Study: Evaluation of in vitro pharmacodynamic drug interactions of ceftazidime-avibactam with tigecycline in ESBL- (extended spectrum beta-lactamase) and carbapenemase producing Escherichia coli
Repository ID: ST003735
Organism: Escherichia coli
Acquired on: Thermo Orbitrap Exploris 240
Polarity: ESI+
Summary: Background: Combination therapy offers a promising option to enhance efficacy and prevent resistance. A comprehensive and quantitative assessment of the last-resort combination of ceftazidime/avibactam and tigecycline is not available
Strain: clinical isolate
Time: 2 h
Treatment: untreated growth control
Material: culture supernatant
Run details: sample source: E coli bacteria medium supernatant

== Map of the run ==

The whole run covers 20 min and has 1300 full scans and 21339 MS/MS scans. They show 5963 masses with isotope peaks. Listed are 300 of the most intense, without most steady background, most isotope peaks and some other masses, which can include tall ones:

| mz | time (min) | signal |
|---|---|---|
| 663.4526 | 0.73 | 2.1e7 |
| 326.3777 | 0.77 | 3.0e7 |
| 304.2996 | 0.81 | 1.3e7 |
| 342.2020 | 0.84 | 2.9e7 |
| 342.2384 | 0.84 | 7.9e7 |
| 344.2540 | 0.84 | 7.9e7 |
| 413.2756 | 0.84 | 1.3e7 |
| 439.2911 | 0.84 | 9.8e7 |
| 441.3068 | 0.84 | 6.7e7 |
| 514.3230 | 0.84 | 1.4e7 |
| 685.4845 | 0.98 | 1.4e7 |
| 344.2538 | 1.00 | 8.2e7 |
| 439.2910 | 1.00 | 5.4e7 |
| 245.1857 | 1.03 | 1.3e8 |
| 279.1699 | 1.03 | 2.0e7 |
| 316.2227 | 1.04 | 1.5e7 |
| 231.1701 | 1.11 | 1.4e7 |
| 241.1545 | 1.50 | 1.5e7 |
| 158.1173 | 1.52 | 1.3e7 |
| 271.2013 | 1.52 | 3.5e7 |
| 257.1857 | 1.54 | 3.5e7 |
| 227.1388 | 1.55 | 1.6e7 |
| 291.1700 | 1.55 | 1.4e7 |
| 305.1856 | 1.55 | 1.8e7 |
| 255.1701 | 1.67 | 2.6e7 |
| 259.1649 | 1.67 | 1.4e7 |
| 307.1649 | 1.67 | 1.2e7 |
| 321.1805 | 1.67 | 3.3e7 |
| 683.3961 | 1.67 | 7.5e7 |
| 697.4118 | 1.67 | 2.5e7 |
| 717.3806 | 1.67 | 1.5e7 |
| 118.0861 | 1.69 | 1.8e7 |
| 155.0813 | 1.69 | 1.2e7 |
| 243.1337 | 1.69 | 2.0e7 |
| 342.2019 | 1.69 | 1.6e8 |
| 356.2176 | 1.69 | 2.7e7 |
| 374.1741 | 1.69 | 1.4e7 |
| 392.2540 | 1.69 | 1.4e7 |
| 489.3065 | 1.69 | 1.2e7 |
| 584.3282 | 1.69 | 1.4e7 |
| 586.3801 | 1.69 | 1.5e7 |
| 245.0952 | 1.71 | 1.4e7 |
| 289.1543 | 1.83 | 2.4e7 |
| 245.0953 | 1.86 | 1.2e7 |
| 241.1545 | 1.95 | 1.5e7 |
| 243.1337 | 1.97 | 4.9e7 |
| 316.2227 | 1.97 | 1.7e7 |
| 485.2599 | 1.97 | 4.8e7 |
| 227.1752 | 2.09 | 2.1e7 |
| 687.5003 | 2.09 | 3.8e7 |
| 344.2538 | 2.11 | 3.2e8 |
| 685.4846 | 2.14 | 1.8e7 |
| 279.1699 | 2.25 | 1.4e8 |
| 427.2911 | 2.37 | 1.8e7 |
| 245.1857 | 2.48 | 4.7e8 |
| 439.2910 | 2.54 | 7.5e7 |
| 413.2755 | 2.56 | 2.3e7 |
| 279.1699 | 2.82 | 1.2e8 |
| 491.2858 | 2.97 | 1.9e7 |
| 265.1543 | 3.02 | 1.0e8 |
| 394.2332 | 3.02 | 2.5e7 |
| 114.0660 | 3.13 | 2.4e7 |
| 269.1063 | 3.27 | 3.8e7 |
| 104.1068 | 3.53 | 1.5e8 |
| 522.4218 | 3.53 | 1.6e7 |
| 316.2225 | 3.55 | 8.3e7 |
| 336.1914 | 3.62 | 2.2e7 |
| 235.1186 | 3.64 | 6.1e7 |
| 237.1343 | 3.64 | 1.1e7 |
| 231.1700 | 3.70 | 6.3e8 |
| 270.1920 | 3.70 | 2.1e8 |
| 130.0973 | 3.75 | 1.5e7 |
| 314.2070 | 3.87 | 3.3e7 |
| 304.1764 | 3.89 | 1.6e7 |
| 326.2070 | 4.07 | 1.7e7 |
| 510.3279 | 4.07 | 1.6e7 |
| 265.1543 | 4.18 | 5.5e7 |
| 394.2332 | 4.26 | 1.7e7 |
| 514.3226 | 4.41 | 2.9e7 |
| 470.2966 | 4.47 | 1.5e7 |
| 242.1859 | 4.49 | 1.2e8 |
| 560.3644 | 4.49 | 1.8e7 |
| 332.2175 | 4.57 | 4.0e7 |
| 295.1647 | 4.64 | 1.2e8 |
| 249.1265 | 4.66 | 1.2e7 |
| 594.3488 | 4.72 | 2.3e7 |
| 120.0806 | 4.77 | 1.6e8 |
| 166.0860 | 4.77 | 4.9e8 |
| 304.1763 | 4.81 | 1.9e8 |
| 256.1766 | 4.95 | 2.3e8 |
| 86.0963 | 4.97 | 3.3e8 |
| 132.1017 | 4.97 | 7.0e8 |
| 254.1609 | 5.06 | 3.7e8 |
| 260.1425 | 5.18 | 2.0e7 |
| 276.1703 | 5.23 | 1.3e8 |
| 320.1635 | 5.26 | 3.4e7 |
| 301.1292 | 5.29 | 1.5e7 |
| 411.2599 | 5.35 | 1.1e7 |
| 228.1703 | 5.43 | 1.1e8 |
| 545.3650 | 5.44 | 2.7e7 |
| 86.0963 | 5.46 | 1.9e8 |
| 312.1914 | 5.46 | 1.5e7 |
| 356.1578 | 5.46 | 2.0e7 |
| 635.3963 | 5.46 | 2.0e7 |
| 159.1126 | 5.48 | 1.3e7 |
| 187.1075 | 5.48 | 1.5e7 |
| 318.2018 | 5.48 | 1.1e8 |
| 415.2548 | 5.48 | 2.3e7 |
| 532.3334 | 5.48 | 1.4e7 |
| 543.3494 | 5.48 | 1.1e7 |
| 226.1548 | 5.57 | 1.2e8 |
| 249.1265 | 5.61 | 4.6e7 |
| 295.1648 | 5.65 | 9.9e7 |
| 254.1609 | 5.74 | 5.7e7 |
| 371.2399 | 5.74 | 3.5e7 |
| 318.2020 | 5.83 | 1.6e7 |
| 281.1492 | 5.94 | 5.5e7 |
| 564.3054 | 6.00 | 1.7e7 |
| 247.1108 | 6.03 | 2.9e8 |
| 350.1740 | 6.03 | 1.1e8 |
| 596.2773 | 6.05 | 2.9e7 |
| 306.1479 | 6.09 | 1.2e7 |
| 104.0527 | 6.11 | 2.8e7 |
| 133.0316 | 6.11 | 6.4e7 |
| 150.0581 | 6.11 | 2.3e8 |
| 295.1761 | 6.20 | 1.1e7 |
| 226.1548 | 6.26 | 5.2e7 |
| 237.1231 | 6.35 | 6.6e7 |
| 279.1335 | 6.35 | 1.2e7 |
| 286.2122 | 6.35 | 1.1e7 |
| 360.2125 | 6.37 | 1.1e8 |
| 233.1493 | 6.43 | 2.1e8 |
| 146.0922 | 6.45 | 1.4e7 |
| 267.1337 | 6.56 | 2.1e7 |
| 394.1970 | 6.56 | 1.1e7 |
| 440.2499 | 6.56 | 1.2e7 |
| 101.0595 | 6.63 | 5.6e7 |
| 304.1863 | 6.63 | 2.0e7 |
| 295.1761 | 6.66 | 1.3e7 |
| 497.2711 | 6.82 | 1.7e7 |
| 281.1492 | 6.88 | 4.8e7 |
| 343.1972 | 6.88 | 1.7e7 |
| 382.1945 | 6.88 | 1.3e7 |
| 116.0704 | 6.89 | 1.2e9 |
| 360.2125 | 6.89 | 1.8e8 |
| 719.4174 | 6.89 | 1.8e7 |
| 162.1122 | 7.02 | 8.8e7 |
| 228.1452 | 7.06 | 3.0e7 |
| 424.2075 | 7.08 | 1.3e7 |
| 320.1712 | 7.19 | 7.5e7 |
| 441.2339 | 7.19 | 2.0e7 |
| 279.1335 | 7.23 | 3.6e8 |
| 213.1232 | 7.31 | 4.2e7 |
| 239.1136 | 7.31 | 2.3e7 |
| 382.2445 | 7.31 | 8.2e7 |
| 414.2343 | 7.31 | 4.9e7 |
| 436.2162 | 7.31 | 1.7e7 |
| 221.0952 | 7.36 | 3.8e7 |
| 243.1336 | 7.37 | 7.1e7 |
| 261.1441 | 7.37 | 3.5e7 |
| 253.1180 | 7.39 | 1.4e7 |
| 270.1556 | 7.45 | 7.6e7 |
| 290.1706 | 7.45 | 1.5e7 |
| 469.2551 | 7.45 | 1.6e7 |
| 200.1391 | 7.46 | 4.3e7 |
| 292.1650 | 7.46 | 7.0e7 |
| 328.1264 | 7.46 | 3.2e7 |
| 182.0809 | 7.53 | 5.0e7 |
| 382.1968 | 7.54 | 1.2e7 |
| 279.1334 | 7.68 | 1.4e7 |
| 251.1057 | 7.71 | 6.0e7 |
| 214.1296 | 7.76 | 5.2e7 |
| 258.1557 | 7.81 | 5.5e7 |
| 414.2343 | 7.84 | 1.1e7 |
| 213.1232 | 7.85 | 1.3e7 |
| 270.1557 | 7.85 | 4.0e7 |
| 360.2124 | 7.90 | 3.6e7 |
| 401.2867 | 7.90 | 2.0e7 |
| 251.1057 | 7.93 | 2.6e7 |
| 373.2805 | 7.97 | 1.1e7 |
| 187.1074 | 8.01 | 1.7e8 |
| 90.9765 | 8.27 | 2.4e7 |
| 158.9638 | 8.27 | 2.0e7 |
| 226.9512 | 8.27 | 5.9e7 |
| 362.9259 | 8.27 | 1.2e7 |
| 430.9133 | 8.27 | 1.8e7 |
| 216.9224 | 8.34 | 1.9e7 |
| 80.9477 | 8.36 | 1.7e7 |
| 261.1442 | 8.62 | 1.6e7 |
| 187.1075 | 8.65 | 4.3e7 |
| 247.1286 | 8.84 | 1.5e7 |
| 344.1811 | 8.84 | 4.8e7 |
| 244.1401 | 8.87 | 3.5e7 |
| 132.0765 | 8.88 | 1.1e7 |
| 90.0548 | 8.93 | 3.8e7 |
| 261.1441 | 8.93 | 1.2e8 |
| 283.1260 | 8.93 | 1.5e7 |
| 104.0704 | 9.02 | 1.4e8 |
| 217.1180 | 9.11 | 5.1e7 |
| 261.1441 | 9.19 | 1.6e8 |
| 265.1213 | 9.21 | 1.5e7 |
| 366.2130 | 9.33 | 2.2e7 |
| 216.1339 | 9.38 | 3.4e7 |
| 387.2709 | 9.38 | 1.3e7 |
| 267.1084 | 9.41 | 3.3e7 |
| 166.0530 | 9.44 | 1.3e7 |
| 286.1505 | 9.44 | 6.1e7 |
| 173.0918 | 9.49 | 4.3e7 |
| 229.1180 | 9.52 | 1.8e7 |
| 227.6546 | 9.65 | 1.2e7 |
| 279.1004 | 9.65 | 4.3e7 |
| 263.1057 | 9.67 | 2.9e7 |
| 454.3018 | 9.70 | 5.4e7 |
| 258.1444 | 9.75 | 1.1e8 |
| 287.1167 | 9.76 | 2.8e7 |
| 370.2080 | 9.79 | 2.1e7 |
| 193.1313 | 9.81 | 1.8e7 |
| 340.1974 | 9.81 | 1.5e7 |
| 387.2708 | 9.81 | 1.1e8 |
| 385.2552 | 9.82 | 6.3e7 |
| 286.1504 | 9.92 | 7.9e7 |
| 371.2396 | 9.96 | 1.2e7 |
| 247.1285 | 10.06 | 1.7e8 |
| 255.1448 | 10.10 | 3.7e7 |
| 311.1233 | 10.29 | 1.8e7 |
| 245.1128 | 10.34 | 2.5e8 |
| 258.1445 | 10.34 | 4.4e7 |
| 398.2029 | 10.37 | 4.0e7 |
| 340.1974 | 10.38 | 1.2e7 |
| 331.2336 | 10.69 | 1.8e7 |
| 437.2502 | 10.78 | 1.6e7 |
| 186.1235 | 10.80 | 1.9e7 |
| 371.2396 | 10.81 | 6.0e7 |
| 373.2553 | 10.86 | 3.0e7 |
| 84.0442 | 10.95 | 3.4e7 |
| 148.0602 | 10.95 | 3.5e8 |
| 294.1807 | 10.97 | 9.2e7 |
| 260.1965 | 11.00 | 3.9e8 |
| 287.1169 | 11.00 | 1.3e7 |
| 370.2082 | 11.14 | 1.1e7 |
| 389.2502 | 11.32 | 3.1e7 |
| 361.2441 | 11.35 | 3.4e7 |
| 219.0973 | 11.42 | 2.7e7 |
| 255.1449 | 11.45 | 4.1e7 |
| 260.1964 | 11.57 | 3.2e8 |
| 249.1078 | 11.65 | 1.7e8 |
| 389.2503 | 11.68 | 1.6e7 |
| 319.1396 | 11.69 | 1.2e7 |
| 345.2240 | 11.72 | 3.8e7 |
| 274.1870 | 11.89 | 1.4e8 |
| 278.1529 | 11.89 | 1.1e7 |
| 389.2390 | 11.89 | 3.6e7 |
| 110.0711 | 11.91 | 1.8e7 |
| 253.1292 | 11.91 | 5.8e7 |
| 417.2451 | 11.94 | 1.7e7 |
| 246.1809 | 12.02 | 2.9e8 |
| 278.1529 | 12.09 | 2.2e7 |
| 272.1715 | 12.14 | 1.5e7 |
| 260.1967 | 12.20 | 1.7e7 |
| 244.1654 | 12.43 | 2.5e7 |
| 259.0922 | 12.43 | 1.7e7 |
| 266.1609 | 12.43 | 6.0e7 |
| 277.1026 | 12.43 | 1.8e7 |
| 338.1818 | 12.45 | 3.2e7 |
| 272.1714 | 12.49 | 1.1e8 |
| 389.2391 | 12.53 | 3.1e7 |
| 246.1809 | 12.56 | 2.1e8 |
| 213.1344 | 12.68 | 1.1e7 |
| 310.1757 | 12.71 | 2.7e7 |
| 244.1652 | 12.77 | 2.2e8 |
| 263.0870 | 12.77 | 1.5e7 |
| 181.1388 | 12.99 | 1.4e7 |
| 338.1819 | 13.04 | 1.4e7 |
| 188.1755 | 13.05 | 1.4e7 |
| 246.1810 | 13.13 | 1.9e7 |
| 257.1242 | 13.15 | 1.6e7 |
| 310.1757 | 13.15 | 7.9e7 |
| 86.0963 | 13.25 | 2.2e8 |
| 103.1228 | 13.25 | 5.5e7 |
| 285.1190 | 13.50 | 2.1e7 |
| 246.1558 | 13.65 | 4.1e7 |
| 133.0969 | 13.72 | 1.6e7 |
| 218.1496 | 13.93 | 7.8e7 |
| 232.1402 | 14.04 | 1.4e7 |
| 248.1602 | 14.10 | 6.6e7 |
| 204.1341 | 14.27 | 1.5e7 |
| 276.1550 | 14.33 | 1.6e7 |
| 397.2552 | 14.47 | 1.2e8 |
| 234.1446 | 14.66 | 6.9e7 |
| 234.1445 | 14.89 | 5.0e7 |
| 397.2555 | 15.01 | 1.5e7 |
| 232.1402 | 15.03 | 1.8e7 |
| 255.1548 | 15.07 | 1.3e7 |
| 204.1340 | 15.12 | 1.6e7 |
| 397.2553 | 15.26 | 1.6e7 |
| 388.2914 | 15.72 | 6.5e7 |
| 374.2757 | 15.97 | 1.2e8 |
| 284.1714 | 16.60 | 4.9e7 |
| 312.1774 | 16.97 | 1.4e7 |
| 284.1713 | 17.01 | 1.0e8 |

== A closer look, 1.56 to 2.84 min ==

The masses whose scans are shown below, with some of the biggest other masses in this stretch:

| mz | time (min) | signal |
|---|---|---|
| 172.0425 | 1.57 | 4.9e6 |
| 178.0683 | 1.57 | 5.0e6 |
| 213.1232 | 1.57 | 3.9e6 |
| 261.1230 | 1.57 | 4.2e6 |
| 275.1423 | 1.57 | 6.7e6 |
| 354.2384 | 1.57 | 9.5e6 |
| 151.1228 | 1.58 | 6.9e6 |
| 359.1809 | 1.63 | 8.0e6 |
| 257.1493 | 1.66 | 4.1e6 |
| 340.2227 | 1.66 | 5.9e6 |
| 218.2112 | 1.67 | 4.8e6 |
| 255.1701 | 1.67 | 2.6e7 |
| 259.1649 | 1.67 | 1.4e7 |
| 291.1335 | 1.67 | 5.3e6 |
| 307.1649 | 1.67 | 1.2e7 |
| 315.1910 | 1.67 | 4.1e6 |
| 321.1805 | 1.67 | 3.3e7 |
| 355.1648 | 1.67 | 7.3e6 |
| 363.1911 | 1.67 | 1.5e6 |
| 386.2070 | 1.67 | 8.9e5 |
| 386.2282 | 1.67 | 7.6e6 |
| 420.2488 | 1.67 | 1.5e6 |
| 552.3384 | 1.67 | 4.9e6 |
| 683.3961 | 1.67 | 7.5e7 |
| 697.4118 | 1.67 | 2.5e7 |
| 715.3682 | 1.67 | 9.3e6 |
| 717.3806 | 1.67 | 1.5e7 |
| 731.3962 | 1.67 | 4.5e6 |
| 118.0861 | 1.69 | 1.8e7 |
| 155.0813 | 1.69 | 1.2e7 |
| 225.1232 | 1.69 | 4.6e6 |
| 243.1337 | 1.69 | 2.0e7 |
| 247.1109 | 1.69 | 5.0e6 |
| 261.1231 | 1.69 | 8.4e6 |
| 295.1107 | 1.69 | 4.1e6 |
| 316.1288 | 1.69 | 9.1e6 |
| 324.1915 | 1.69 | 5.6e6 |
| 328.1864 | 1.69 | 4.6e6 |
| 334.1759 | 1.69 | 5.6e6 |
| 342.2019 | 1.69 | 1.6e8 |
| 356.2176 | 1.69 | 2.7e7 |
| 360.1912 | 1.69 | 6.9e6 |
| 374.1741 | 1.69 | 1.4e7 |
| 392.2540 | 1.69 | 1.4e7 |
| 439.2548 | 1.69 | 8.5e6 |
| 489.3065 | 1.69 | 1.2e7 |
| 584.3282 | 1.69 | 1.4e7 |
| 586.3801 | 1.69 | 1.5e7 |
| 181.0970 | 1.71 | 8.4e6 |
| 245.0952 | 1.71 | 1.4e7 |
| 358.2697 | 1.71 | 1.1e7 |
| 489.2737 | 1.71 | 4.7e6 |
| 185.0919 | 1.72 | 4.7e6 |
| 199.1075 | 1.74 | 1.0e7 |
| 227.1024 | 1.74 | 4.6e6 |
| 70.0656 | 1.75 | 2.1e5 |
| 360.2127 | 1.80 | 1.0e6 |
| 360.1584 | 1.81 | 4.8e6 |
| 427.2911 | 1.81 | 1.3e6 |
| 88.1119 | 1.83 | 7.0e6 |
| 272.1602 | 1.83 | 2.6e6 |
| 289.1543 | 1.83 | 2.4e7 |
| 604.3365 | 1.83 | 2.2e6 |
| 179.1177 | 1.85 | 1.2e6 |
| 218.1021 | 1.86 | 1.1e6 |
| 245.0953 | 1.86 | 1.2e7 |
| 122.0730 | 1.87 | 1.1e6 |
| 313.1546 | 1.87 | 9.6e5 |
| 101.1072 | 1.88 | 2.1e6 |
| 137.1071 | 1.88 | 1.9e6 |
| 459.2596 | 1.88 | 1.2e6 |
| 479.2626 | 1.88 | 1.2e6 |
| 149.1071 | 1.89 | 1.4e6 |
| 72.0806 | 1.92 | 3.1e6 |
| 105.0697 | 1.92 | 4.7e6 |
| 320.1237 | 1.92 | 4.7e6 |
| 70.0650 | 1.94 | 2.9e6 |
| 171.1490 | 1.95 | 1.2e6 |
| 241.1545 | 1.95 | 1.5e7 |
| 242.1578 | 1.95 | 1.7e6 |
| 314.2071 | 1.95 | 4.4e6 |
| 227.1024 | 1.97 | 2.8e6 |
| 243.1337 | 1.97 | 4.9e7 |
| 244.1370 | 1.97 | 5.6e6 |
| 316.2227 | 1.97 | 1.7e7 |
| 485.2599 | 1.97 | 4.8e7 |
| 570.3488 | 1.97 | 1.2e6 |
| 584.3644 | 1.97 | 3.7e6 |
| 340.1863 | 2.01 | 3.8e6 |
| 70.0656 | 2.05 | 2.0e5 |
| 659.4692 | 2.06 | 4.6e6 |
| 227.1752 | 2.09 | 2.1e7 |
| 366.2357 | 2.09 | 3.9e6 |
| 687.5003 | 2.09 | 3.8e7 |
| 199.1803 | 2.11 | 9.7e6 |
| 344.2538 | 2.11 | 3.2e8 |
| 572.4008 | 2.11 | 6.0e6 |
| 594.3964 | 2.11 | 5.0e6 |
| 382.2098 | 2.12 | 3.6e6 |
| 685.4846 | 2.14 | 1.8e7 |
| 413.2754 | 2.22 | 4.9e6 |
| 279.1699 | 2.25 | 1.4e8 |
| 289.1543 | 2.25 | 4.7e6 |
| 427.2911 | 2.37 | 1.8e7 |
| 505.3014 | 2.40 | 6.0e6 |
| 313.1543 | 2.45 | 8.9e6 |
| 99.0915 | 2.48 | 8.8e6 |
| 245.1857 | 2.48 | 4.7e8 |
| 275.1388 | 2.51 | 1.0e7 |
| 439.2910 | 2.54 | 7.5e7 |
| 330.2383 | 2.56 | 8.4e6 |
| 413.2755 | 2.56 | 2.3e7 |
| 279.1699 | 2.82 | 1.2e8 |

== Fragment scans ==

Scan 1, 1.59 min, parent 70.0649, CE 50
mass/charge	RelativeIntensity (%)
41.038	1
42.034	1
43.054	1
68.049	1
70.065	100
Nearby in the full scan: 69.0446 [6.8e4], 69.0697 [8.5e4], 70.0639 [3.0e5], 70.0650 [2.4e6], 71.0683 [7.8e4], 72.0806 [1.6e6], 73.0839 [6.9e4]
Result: C4H8N+; most likely C4H7N as [M+H]+. No structure assigned.
Chance of each structure for C4H7N [M+H]+: 1-Pyrroline, C1=NCCC1 (0.20) | none of these (0.80)

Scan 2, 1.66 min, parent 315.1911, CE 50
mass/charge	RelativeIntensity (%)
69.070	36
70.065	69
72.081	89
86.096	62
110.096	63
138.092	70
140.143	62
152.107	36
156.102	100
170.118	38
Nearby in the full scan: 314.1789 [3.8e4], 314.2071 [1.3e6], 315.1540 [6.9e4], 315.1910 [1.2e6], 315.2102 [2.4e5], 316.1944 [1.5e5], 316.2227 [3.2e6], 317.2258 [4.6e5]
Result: Tentative composition C15H27N2O5+.

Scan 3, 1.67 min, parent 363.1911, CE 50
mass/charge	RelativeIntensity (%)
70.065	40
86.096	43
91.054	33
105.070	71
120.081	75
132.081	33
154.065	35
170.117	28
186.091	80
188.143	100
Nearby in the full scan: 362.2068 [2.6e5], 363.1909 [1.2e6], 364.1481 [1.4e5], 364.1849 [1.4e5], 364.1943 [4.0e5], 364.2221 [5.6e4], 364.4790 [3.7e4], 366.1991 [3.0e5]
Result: Tentative composition C19H27N2O5+.

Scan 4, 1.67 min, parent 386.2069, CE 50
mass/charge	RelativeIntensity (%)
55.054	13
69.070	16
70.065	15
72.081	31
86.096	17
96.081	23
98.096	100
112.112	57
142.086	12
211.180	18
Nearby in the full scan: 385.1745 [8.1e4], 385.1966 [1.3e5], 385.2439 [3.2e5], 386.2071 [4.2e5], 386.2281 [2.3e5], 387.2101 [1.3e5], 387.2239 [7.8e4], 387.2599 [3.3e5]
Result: C21H28N3O4+; most likely C21H27N3O4 as [M+H]+. No structure assigned.

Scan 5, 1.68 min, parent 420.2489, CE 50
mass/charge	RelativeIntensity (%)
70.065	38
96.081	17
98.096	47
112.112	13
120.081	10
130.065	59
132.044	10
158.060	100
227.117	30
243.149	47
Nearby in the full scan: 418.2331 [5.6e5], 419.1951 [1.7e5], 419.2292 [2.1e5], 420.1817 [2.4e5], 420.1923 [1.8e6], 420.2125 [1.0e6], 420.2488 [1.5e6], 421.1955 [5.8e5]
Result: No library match. Ranked ion formulas (unconfirmed): C22H34N3O5+ 0.48. Small ions: 130.065 C9H8N+, 112.112 C7H14N+, 98.096 C6H12N+, 96.081 C6H10N+, 70.065 C4H8N+. The spectrum may be mixed.

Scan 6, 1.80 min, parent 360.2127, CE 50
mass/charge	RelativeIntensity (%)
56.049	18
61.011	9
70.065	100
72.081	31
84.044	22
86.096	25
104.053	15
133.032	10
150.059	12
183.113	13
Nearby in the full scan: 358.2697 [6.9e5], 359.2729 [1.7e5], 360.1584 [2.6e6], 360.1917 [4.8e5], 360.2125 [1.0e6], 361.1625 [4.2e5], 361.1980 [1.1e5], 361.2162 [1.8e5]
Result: C16H30N3O6+; most likely C16H29N3O6 as [M+H]+. No structure assigned.

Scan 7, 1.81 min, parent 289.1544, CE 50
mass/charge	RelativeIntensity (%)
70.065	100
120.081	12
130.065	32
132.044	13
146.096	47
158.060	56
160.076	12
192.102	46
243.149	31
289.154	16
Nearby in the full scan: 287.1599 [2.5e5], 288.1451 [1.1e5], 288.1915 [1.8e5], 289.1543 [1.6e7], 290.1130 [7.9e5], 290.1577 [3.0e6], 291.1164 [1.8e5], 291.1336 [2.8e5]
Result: C16H21N2O3+; most likely C16H20N2O3 as [M+H]+. No structure assigned.

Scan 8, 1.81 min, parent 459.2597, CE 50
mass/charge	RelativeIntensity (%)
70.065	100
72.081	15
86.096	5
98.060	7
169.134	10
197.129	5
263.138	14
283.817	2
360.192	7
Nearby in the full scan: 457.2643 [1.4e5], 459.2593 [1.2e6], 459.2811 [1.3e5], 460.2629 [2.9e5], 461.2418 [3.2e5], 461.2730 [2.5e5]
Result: C24H35N4O5+; most likely C24H34N4O5 as [M+H]+. No structure assigned.
Chance of each structure for C24H34N4O5 [M+H]+: CC(C)C(N)C(=O)N1CCCC1C(=O)N1CCCC1C(=O)NC(Cc1ccccc1)C(=O)O (in silico) (0.22) | none of these (0.78)

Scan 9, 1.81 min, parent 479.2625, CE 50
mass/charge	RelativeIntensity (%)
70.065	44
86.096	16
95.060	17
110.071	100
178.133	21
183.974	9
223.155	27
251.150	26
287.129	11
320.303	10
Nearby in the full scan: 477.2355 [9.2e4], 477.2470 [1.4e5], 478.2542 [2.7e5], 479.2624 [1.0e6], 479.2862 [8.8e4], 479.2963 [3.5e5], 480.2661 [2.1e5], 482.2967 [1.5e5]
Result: C22H40KN4O5+; most likely C22H40N4O5 as [M+K]+. No structure assigned. Another ion of the same compound would help confirm this.

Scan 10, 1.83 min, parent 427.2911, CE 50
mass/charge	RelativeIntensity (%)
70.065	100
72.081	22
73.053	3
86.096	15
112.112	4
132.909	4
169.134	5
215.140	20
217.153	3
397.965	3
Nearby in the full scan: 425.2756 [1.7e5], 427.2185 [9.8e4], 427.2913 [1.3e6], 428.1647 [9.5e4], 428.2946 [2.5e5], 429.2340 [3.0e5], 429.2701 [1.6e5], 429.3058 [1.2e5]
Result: C21H39N4O5+; most likely C21H38N4O5 as [M+H]+. No structure assigned.

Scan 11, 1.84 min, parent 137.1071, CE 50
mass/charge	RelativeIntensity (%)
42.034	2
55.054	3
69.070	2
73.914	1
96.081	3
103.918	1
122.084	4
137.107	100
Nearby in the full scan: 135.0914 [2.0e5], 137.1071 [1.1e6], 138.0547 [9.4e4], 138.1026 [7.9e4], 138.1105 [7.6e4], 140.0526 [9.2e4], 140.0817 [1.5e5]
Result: Ion formula C8H13N2+; adduct and structure open.

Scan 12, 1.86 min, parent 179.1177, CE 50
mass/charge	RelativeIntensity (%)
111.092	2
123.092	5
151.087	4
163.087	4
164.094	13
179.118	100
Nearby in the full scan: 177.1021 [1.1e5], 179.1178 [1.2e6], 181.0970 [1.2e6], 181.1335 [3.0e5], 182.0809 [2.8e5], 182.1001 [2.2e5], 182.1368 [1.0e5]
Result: Ion formula C10H15N2O+; adduct and structure open.

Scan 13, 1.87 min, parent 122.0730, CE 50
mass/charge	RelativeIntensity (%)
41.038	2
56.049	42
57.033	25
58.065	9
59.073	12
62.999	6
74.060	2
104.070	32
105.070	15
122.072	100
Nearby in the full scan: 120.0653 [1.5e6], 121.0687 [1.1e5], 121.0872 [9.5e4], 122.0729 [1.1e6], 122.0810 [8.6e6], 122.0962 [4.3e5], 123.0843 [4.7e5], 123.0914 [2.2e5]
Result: Tentative composition C5H13ClN+. The spectrum may be mixed.

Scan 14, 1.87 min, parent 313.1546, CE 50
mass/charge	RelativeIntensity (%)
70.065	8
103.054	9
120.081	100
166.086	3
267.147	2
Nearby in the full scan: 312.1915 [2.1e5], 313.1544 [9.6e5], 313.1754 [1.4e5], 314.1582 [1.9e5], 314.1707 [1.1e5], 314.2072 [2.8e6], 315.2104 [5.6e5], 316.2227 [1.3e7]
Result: [M+H]+ of C18H20N2O3; probably Phe-Phe, NC(Cc1ccccc1)C(=O)NC(Cc1ccccc1)C(=O)O or a near isomer.

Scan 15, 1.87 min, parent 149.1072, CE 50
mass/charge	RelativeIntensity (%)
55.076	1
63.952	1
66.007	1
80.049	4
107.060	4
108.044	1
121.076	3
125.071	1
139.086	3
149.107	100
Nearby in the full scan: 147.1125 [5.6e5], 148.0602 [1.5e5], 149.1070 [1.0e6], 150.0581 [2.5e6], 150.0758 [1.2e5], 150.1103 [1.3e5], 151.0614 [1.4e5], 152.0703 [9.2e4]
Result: Ion formula C9H13N2+; adduct and structure open.

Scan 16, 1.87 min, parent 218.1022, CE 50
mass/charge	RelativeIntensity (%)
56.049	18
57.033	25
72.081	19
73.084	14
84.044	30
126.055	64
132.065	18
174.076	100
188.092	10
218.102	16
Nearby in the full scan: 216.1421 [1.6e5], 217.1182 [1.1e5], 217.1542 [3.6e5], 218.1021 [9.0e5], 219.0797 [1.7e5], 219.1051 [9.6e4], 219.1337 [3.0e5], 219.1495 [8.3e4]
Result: Ion formula C9H16NO5+; adduct and structure open.

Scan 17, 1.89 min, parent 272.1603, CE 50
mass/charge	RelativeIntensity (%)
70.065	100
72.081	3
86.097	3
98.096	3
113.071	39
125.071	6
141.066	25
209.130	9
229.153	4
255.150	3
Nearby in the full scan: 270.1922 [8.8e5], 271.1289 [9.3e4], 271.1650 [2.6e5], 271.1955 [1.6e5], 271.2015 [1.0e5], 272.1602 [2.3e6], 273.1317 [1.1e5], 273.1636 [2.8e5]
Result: C12H22N3O4+; most likely C12H21N3O4 as [M+H]+. No structure assigned.
Chance of each structure for C12H21N3O4 [M+H]+: CCC(C)C(NC(=O)C1CCCN1C(N)=O)C(=O)O (in silico) (0.14) | CC(C)CC(NC(=O)C1CCCN1C(N)=O)C(=O)O (in silico) (0.03) | none of these (0.83)

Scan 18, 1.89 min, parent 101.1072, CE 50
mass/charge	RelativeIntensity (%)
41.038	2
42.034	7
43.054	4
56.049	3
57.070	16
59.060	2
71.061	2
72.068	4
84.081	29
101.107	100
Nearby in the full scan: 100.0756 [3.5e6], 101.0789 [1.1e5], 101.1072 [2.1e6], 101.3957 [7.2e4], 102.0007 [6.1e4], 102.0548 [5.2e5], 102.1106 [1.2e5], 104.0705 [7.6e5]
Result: C5H13N2+; most likely C5H12N2 as [M+H]+. No structure assigned. Likely class: Organonitrogen compounds.
Chance of each structure for C5H12N2 [M+H]+: pentanimidamide, CCCCC(=N)N (0.48) | 2-methylbutanimidamide, CCC(C)C(=N)N (0.03) | none of these (0.49)

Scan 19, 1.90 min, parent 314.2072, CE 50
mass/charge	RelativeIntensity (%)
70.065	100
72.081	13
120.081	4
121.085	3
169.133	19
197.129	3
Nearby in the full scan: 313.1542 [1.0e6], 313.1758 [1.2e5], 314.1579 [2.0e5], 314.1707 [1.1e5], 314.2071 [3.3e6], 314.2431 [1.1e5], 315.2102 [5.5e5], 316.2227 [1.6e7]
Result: [M+H]+ of C15H27N3O4; a weak lead is Pro-Val-Val, CC(C)C(NC(=O)C(NC(=O)C1CCCN1)C(C)C)C(=O)O or something close to it.

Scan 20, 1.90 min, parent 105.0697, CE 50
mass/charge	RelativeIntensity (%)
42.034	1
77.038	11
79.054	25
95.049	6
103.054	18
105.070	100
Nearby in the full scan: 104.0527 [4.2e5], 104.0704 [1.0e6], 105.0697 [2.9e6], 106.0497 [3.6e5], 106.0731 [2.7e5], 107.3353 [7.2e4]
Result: Ion formula C8H9+; adduct and structure open. Possibly formed in the source.

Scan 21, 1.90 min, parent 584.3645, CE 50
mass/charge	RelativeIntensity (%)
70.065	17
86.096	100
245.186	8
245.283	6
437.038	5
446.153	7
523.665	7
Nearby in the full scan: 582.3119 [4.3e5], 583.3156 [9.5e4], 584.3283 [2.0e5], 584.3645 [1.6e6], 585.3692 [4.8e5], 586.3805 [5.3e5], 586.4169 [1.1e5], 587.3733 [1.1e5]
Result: Tentative composition C28H50N5O8+.

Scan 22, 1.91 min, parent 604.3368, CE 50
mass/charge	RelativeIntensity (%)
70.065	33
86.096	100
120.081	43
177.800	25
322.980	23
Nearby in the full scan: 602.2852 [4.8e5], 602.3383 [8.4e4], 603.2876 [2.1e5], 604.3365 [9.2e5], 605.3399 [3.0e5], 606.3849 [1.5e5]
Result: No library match. Ranked ion formulas (unconfirmed): C26H56NO10P2+ 0.39. Small ions: 120.081 C8H10N+, 86.096 C5H12N+, 70.065 C4H8N+.

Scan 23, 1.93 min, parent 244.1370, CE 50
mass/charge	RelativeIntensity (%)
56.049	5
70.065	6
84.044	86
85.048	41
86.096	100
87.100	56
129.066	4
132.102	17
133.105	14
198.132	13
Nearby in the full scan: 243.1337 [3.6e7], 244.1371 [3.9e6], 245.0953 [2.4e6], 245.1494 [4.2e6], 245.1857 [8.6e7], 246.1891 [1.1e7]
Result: Ion formula C11H19N2O4+; adduct and structure open. What was isolated is the M+1 isotope of that ion.

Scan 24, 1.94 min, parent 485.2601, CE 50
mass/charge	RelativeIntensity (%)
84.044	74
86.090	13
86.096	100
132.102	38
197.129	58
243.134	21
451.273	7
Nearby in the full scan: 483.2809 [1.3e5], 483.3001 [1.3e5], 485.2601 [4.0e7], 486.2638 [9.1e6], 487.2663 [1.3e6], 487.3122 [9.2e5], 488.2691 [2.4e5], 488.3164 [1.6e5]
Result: Tentative composition C22H37N4O8+.

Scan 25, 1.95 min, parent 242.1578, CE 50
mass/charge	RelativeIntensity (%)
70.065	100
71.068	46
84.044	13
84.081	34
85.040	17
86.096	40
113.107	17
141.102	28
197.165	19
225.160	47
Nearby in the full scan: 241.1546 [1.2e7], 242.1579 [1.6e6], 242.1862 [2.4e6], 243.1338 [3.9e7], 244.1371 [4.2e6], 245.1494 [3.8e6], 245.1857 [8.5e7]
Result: Ion formula C12H21N2O3+; adduct and structure open. What was isolated is the M+1 isotope of that ion. The spectrum may be mixed.

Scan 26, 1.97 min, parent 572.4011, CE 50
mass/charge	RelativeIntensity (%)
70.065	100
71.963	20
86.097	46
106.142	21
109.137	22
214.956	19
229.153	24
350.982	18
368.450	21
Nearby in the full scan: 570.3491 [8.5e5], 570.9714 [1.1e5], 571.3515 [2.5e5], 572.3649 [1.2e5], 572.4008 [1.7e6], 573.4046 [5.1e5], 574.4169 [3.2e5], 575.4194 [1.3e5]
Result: Tentative composition C28H54N5O7+. The call may need more than this one scan.

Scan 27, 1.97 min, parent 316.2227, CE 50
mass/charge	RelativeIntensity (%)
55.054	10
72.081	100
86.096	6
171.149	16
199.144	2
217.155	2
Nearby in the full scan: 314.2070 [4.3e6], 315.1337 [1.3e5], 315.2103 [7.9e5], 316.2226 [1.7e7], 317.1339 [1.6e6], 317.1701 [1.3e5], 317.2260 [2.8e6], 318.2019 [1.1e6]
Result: [M+H]+ of C15H29N3O4; probably CC(C)C(N)C(=O)NC(C(=O)NC(C(=O)O)C(C)C)C(C)C or a near isomer.

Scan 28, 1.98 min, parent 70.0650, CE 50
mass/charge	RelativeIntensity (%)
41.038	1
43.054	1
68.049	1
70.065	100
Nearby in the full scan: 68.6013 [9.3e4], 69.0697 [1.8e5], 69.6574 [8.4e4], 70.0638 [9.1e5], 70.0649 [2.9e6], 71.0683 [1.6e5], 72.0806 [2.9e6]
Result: Ion formula C4H8N+; adduct and structure open.

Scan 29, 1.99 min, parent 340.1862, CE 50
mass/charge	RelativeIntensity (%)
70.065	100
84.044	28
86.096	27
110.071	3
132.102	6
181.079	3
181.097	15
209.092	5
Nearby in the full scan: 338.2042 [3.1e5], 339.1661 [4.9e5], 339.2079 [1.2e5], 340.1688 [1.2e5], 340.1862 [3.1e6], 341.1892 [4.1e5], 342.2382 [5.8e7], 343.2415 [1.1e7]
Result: [M+H]+ of C16H25N3O5; a weak lead is CCC(C)C(NC(=O)C1CCC(=O)N1)C(=O)N1CCCC1C(=O)O or something close to it.
Chance of each structure for C16H25N3O5 [M+H]+: CCC(C)C(NC(=O)C1CCC(=O)N1)C(=O)N1CCCC1C(=O)O (0.06) | CC(C)CC(NC(=O)C1CCCN1C(=O)C1CCC(=O)N1)C(=O)O (in silico) (0.03) | CCC(C)C(NC(=O)C1CCCN1C(=O)C1CCC(=O)N1)C(=O)O (in silico) (0.03) | none of these (0.88)

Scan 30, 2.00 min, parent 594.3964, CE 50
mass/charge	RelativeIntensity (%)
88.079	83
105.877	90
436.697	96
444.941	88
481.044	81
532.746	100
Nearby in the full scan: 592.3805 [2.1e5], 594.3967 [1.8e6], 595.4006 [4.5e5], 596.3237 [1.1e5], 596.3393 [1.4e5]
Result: Tentative composition C29H52N7O6+. This scan alone may not settle the call. Some main peaks are unassigned, so the spectrum may be mixed.

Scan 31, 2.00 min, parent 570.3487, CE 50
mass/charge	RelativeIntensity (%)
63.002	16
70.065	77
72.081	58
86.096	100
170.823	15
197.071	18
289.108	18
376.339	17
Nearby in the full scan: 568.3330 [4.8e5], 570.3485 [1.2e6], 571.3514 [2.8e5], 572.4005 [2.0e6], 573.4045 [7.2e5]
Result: Tentative composition C27H48N5O8+.

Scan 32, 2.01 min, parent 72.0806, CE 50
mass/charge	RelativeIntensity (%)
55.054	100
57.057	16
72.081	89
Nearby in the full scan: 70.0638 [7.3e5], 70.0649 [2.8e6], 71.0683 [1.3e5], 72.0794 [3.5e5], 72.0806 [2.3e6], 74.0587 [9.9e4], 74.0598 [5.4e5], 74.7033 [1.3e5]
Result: Ion formula C4H10N+; adduct and structure open.

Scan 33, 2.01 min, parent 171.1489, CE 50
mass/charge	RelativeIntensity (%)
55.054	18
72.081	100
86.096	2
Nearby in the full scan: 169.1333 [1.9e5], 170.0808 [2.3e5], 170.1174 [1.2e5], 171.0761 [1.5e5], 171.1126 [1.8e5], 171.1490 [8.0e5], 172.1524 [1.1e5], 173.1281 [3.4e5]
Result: C9H19N2O+; most likely C9H18N2O as [M+H]+. No structure assigned. Likely class: Carboxylic acids and derivatives.
Chance of each structure for C9H18N2O [M+H]+: CC(C)C(N)C(=O)N1CCCC1 (0.27) | none of these (0.73)

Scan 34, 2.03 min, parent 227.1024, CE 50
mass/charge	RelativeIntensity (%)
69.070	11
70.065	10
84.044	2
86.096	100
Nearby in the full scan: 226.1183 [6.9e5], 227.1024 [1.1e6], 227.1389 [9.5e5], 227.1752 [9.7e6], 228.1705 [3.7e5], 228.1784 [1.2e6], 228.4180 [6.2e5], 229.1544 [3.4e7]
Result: C10H15N2O4+; most likely C10H14N2O4 as [M+H]+. No structure assigned. The spectrum may be mixed.
Chance of each structure for C10H14N2O4 [M+H]+: Cyclo(Pro-Glu), O=C(O)CCC1NC(=O)C2CCCN2C1=O (0.24) | Pelopurin B, O=C1N2CCCC2(O)C(=O)N2CCCC12O (0.03) | none of these (0.73)

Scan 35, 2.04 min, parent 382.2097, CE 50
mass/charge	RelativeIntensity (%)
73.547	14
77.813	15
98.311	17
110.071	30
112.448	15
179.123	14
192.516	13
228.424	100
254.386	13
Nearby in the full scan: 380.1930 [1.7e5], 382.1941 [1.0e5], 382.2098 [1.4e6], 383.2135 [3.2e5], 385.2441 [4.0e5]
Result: Ion formula C17H33KN3O4+; adduct and structure open. Another ion of the same compound would help confirm this. Some main peaks are unassigned, so the spectrum may be mixed.

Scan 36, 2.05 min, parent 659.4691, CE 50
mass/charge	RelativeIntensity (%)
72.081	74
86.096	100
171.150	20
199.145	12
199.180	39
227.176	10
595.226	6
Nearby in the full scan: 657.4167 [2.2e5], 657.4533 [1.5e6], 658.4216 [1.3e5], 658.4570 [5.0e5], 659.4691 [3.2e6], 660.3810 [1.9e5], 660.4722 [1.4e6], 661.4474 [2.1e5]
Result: Tentative composition C32H63N6O8+.
Chance of each structure for C16H31N3O4 [2M+H]+: Val-Leu-Val, CC(C)CC(NC(=O)C(N)C(C)C)C(=O)NC(C(=O)O)C(C)C (0.18) | Val-Val-Ile, CCC(C)C(NC(=O)C(NC(=O)C(N)C(C)C)C(C)C)C(=O)O (0.08) | Val-Ile-Val, CCC(C)C(NC(=O)C(N)C(C)C)C(=O)NC(C(=O)O)C(C)C (0.05) | Val-Val-Leu, CC(C)CC(NC(=O)C(NC(=O)C(N)C(C)C)C(C)C)C(=O)O (0.04) | none of these (0.65)

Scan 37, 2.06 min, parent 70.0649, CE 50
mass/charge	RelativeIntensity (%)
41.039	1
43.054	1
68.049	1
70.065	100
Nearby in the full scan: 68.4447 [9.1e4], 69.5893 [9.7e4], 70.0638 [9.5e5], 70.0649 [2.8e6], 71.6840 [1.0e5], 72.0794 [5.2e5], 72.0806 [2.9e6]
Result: Elutes with scan 29, whose fragments include this mass, so it may be a piece formed before the scan. Without that clue: Ion formula C4H8N+; adduct and structure open.

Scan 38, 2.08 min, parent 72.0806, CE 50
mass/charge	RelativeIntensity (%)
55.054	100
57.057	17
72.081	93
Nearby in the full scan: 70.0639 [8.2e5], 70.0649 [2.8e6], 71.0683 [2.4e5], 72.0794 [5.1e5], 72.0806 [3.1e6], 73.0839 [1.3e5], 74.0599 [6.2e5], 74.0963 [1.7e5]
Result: Ion formula C4H10N+; adduct and structure open. Possibly formed in the source.

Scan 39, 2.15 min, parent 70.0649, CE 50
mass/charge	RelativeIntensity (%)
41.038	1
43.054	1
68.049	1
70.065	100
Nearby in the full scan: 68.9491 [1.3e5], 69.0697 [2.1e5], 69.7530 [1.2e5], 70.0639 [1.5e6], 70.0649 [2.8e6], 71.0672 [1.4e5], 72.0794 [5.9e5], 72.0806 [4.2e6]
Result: Appears at about the same time as scan 29, which has this ion among its fragments, so it may be a piece broken off in the ion source. Without that clue: Ion formula C4H8N+; adduct and structure open.

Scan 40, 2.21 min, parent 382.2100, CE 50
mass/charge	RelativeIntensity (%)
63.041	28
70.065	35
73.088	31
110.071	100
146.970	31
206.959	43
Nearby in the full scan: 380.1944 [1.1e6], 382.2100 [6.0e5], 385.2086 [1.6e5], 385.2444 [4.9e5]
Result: [M+K]+ of C17H33N3O4; a weak lead is Leu-Ile-Val, CCC(C)C(NC(=O)C(N)CC(C)C)C(=O)NC(C(=O)O)C(C)C or something close to it. Another ion of the same compound would help confirm this.

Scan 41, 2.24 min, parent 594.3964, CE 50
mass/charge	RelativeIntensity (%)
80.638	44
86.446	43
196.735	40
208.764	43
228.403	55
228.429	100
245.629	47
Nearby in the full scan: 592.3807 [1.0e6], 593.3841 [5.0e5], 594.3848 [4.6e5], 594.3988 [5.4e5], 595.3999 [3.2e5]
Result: Tentative composition C29H52N7O6+. This scan alone may not settle the call. Some main peaks are unassigned, so the spectrum may be mixed.

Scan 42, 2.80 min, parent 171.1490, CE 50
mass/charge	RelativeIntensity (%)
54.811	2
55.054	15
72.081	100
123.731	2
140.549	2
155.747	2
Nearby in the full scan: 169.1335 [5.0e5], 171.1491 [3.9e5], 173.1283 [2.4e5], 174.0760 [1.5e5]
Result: Ion formula C9H19N2O+; adduct and structure open. Likely class: Carboxylic acids and derivatives.
Chance of each structure for C9H18N2O [M+H]+: CC(C)C(N)C(=O)N1CCCC1 (0.10) | none of these (0.90)

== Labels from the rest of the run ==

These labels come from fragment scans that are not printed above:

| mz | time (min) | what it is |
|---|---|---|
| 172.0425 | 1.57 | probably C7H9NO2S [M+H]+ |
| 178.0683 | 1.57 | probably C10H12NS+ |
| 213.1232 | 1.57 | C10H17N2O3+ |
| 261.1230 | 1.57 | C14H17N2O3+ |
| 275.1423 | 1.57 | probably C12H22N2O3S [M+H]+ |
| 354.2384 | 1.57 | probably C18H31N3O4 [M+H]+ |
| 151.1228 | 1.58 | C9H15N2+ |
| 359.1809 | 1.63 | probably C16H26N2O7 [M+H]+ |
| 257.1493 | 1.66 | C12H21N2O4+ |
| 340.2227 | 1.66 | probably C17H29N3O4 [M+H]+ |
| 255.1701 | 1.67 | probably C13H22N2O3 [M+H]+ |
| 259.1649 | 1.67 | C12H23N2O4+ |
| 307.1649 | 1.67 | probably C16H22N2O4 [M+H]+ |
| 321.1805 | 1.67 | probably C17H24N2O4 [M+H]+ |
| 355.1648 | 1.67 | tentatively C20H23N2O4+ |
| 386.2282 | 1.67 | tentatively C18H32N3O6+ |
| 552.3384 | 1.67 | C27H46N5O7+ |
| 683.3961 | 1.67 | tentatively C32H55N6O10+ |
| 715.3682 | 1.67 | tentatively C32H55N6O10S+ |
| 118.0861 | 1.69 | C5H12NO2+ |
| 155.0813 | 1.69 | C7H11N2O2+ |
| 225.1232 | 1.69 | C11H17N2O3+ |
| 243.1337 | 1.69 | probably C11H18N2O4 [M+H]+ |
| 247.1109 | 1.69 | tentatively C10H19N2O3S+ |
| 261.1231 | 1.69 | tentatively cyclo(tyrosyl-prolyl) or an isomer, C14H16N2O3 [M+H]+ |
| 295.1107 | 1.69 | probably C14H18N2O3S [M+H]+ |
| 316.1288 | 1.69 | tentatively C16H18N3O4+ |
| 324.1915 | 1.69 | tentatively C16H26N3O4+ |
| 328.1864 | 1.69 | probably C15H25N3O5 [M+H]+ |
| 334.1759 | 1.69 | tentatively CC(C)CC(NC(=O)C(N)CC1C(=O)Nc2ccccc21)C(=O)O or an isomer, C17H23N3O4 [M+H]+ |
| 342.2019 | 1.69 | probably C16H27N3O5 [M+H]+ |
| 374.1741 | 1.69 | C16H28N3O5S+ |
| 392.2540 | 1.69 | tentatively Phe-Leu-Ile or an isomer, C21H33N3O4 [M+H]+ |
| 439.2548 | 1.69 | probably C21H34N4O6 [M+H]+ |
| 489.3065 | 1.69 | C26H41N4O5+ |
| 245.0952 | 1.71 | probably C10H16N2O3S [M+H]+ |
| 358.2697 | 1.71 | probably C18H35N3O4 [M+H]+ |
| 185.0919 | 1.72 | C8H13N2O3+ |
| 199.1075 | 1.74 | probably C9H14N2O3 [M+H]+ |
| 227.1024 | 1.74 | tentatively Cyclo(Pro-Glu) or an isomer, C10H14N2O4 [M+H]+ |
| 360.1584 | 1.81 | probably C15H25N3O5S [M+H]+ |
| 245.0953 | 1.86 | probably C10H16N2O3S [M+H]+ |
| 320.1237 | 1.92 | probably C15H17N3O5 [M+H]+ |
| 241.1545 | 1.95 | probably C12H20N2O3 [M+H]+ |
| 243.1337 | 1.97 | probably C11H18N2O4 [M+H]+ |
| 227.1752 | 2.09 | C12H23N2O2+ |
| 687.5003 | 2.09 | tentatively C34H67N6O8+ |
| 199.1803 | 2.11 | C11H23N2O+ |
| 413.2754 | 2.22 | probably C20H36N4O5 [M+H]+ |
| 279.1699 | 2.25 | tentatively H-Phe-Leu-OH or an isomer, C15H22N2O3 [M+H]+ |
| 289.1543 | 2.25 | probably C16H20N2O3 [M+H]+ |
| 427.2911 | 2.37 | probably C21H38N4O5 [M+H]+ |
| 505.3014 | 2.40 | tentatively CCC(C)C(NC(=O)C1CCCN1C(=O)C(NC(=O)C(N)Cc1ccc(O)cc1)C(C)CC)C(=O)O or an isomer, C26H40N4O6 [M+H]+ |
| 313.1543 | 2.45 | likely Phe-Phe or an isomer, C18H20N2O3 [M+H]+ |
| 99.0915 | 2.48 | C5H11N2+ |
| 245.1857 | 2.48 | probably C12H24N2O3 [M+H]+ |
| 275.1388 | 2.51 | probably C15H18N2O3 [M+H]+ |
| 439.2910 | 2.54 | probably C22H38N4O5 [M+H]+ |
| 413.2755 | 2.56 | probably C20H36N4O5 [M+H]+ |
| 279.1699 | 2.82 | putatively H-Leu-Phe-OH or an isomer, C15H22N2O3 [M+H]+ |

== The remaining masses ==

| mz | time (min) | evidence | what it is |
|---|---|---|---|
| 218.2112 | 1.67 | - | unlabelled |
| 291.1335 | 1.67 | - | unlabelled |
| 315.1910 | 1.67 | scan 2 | tentatively C15H27N2O5+ |
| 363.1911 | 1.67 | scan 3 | tentatively C19H27N2O5+ |
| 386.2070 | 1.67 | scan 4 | probably C21H27N3O4 [M+H]+ |
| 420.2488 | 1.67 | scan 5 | unlabelled |
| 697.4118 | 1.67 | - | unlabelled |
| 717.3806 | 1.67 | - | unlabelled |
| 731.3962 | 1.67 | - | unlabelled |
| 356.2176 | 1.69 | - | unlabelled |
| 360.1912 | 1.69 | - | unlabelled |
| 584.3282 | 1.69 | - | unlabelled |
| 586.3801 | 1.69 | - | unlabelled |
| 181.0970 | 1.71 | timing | probably [M+H-H2O]+ of the molecule that gives 199.1075 (C9H14N2O3) |
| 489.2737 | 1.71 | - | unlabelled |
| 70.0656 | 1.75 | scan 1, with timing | C4H8N+, probably an in-source fragment of the molecule that gives 427.2911 (C21H38N4O5) |
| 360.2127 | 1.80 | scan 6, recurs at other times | probably C16H29N3O6 [M+H]+ (perhaps background, or a peak's tail) |
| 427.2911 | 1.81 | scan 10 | probably C21H38N4O5 [M+H]+ |
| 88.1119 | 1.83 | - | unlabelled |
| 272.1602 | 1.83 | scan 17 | probably C12H21N3O4 [M+H]+ |
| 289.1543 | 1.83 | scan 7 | probably C16H20N2O3 [M+H]+ |
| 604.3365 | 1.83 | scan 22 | unlabelled |
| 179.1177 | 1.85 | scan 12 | C10H15N2O+ |
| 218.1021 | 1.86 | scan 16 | C9H16NO5+ |
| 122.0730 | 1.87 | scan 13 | tentatively C5H13ClN+ (the spectrum may be mixed) |
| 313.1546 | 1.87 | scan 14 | likely Phe-Phe or an isomer, C18H20N2O3 [M+H]+ |
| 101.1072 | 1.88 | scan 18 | probably C5H12N2 [M+H]+ |
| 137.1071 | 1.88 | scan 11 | C8H13N2+ |
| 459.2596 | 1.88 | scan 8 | probably C24H34N4O5 [M+H]+ |
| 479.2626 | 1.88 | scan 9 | probably C22H40N4O5 [M+K]+ |
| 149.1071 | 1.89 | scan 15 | C9H13N2+ |
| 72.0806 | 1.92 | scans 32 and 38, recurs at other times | C4H10N+ (perhaps background, or a peak's tail) |
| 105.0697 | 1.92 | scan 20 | C8H9+ |
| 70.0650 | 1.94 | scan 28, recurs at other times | C4H8N+ (perhaps background, or a peak's tail) |
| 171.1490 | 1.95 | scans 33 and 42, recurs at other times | probably C9H18N2O [M+H]+ (perhaps background, or a peak's tail) |
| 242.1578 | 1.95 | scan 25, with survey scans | probably an isotope peak of 241.1545 |
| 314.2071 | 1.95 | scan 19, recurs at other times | tentatively Pro-Val-Val or an isomer, C15H27N3O4 [M+H]+ (perhaps background, or a peak's tail) |
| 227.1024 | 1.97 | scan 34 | probably C10H14N2O4 [M+H]+ (the spectrum may be mixed) |
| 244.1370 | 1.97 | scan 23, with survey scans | probably an isotope peak of 243.1337 |
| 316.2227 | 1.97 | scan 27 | likely CC(C)C(N)C(=O)NC(C(=O)NC(C(=O)O)C(C)C)C(C)C or an isomer, C15H29N3O4 [M+H]+ |
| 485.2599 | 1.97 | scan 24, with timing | probably [2M+H]+ of the molecule that gives 243.1337 (C11H18N2O4) |
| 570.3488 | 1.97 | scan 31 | tentatively C27H48N5O8+ |
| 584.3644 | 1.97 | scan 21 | tentatively C28H50N5O8+ |
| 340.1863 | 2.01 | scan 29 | tentatively CCC(C)C(NC(=O)C1CCC(=O)N1)C(=O)N1CCCC1C(=O)O or an isomer, C16H25N3O5 [M+H]+ |
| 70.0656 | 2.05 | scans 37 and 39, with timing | C4H8N+, probably an in-source fragment of the molecule that gives 340.1863 (tentatively CCC(C)C(NC(=O)C1CCC(=O)N1)C(=O)N1CCCC1C(=O)O or an isomer) |
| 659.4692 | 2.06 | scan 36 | tentatively C32H63N6O8+ |
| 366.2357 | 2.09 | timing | probably [M+Na]+ of the molecule that gives 382.2098 (tentatively Leu-Ile-Val or an isomer) |
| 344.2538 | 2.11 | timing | probably [M+H]+ of the molecule that gives 382.2098 (tentatively Leu-Ile-Val or an isomer) |
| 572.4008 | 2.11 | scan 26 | tentatively C28H54N5O7+ |
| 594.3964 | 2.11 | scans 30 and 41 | tentatively C29H52N7O6+ (the spectrum may be mixed) |
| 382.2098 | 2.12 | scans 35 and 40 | tentatively Leu-Ile-Val or an isomer, C17H33N3O4 [M+K]+ |
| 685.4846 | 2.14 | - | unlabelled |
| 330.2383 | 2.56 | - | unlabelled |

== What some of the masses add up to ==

- At 1.74 min, 2 masses probably come from one molecule, C9H14N2O3: 199.1075 [M+H]+ and 181.0970 [M+H-H2O]+.
- At 1.81 min, 2 masses probably come from one molecule, C21H38N4O5: 427.2911 [M+H]+ and 70.0656 fragment.
- At 1.97 min, 2 masses probably come from one molecule, C11H18N2O4: 243.1337 [M+H]+ and 485.2599 [2M+H]+.
- At 2.01 min, 2 masses probably come from one molecule, tentatively CCC(C)C(NC(=O)C1CCC(=O)N1)C(=O)N1CCCC1C(=O)O or an isomer (C16H25N3O5): 340.1863 [M+H]+ and 70.0656 fragment.
- At 2.12 min, 3 masses probably come from one molecule, tentatively Leu-Ile-Val or an isomer (C17H33N3O4): 382.2098 [M+K]+, 344.2538 [M+H]+ and 366.2357 [M+Na]+.